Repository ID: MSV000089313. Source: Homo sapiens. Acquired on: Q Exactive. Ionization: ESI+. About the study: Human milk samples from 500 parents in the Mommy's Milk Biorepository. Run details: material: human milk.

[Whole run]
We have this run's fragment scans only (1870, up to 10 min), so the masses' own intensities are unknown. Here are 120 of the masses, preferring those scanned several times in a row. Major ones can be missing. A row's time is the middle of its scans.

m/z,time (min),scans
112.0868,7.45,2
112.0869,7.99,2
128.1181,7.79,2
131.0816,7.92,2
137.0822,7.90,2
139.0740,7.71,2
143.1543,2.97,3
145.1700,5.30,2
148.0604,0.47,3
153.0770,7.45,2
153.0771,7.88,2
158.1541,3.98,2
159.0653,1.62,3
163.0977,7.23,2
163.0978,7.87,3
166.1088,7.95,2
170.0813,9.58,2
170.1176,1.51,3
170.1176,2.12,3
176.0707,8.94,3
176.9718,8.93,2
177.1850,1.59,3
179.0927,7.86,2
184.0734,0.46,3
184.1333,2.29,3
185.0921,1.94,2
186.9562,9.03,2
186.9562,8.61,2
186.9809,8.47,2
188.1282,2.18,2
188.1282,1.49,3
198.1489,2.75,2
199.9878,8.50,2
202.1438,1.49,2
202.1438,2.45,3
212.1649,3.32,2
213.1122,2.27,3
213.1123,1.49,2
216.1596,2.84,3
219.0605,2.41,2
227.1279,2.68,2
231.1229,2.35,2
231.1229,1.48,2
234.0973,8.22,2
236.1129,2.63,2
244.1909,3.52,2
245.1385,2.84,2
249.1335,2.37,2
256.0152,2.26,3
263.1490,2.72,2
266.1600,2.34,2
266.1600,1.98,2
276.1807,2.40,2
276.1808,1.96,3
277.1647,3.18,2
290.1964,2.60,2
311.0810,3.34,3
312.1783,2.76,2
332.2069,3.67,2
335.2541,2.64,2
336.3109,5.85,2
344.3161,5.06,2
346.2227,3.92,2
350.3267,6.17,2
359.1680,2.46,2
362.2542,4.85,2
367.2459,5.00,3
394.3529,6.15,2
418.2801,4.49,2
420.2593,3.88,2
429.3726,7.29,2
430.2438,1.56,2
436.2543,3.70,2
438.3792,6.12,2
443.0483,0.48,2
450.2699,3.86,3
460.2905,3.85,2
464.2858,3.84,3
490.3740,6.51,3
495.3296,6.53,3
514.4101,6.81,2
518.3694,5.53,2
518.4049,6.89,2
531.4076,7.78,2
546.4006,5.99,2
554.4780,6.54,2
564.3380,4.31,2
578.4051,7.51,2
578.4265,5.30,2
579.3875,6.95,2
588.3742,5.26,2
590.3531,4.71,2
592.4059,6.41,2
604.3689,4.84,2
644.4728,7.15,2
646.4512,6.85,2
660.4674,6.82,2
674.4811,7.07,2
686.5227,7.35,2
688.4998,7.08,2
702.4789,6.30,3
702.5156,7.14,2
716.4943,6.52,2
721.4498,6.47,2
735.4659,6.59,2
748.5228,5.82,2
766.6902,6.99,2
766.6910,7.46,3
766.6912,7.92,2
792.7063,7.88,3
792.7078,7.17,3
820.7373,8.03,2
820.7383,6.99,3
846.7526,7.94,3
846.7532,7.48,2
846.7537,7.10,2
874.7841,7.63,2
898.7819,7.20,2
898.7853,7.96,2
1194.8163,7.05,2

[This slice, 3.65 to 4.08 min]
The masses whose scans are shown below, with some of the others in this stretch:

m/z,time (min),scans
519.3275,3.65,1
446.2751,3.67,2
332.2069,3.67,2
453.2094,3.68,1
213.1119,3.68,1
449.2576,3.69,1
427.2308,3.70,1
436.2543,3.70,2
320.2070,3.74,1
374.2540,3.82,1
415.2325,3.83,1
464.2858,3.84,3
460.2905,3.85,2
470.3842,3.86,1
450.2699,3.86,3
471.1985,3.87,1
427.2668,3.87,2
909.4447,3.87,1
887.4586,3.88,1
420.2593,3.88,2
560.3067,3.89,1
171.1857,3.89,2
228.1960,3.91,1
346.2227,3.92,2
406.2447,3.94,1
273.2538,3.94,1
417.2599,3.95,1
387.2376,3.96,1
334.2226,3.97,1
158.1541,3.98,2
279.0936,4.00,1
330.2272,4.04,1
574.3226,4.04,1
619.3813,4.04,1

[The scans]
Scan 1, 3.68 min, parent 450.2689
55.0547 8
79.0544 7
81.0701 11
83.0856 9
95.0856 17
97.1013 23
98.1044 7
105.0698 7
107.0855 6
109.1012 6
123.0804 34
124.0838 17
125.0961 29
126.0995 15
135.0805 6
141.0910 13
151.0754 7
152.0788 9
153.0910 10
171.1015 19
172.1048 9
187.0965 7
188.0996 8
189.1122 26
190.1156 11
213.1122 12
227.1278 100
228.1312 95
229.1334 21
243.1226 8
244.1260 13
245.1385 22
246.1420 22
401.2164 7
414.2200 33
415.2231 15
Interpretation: Ion formula probably C21H40NO9+.

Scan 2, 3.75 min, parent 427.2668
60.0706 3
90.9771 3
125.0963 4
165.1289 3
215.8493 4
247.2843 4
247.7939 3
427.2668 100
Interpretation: Ion formula probably C21H40NaO7+. Another ion of the same compound would help confirm this.

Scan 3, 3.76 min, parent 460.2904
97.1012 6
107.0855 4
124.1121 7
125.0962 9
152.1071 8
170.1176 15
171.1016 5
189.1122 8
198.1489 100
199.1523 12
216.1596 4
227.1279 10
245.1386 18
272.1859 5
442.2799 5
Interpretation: Assigned product ions: 245.1386 C12H21O5+, 227.1279 C12H19O4+, 198.1489 C11H20NO2+, 170.1176 C9H16NO2+. The ion is C23H42NO8+.

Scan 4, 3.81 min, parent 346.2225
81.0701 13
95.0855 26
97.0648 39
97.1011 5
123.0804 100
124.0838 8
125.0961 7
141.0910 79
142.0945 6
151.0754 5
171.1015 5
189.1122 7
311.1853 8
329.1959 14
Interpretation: The ion is C17H32NO6+.

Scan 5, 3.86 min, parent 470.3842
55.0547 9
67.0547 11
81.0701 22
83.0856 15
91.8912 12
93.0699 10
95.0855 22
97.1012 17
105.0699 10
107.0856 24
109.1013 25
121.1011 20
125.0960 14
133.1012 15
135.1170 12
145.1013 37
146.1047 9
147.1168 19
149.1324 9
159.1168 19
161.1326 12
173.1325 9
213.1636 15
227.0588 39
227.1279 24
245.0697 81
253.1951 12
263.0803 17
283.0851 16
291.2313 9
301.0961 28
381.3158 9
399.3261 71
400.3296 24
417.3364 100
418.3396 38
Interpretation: Ion formula probably C27H52NO5+.
Chance of each structure for C27H48O5 [M+NH4]+: Latimerol, CC(CCCC(CO)CO)C1CCC2C3C(O)CC4CC(O)CCC4(C)C3CC(O)C12C, p=0.10; 5beta-cholestane-3alpha,7alpha,12alpha,24,26-pentol, CC(CO)C(O)CCC(C)C1CCC2C3C(O)CC4CC(O)CCC4(C)C3CC(O)C12C, p=0.03; other, p=0.87

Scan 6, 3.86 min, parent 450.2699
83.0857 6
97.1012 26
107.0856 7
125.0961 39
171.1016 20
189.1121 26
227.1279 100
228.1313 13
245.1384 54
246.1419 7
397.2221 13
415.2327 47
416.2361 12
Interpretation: Ion formula probably C21H40NO9+.

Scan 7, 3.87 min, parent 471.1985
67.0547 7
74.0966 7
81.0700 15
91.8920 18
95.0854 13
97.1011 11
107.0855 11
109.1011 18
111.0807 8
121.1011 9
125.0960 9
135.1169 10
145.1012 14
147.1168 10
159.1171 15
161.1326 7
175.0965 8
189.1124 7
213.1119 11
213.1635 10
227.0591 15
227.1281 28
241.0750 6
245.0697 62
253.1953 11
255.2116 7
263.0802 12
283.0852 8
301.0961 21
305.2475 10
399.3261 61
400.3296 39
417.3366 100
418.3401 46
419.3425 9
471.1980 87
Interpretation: Ion formula probably C21H36KO9+. Another ion of the same compound would help confirm this. Much of the strong signal is not assigned to this ion.

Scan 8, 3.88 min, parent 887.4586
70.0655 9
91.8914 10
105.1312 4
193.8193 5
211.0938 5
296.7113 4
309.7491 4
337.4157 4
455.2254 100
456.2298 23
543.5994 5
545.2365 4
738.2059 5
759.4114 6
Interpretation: Ion formula probably C42H72NaO18+.

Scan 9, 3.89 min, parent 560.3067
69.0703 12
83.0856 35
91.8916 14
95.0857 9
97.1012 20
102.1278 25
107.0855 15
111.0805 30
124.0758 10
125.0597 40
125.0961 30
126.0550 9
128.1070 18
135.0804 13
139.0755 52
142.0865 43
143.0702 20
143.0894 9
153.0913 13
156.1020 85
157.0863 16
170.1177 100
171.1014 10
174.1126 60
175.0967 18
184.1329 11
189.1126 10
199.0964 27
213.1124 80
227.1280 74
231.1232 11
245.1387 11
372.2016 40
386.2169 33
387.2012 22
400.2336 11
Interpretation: Ranked ion formulas (unconfirmed): C27H46NO11+, score 0.85. Under C27H46NO11+: peaks explained: 213.1124 C11H17O4+, 170.1177 C9H16NO2+, 156.1020 C8H14NO2+.

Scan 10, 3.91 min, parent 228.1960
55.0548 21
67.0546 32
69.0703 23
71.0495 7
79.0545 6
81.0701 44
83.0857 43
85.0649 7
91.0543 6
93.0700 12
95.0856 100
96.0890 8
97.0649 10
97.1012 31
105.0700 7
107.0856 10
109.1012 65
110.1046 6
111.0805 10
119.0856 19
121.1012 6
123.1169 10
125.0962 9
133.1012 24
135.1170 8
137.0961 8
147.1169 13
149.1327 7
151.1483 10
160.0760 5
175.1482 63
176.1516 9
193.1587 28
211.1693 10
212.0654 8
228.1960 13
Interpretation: The ion is C13H26NO2+. Likely class: Fatty Acyls.

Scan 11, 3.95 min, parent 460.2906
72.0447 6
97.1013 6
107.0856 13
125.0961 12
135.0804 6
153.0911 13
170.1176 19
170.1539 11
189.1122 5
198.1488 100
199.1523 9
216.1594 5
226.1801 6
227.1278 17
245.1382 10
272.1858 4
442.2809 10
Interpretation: Fragments: 198.1488 C11H20NO2+, 170.1176 C9H16NO2+. The ion is C23H42NO8+.

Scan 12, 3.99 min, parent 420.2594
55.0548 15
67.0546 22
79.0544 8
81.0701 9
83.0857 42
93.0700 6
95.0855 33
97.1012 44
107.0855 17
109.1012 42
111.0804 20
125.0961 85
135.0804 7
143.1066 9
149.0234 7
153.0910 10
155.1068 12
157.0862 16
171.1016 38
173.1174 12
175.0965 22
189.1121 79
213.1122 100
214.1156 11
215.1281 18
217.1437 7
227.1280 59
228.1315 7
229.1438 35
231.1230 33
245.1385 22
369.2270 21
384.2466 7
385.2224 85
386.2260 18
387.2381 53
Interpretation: Mass differences fit H2O + NH3 to 385.2224. Fragments: 213.1122 C11H17O4+, 125.0961 C8H13O+. Ion formula probably C20H38NO8+.

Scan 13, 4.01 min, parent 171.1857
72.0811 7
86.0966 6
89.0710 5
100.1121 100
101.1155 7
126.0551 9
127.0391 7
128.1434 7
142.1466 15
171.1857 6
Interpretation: C10H23N2+; most likely C10H22N2 as [M+H]+. No structure assigned.

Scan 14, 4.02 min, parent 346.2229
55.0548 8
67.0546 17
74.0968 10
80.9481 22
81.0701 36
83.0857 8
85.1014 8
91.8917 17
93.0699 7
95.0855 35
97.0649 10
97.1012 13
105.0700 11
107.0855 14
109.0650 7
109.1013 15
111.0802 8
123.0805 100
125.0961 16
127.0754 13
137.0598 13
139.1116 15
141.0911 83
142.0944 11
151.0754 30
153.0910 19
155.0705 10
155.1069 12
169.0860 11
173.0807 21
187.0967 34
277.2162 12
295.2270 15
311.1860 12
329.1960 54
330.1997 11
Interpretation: Mass differences fit NH3 to 329.1960, H2O + NH3 to 311.1860. Ranked ion formulas (unconfirmed): C17H32NO6+, score 0.89. Under C17H32NO6+: assigned ions: 141.0911 C8H13O2+, 123.0805 C8H11O+.

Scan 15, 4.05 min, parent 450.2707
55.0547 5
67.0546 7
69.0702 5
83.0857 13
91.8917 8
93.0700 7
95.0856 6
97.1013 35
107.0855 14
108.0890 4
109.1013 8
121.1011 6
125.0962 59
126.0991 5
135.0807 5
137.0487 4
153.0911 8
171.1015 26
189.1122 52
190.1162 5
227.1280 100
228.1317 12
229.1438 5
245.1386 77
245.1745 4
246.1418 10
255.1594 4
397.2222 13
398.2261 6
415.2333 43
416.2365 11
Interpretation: Fragment formulas: 245.1386 C12H21O5+, 227.1280 C12H19O4+. Ion formula probably C21H40NO9+.

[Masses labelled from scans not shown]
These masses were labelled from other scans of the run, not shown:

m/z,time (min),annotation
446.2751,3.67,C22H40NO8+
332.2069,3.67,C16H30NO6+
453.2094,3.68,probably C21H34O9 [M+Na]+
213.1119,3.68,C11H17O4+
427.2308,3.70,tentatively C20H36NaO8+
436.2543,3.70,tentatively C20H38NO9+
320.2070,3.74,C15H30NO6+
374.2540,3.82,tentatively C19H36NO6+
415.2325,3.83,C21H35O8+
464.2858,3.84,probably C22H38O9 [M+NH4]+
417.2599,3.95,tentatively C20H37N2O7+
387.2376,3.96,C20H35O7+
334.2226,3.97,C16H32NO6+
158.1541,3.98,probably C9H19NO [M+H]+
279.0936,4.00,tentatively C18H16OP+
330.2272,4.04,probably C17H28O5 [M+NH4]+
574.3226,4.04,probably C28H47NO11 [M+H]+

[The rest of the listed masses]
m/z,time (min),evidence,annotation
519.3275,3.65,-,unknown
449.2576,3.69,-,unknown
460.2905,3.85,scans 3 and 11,C23H42NO8+
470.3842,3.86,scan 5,tentatively C27H52NO5+
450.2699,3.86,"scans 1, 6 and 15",tentatively C21H40NO9+
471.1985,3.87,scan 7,tentatively C21H36KO9+ (the spectrum may be mixed)
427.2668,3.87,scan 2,tentatively C21H40NaO7+
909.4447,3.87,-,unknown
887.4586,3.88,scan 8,tentatively C42H72NaO18+
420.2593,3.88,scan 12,tentatively C20H38NO8+
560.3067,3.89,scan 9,unknown
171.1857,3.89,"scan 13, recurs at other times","probably C10H22N2 [M+H]+ (perhaps background, or a peak's tail)"
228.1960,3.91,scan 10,C13H26NO2+
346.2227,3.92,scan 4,C17H32NO6+
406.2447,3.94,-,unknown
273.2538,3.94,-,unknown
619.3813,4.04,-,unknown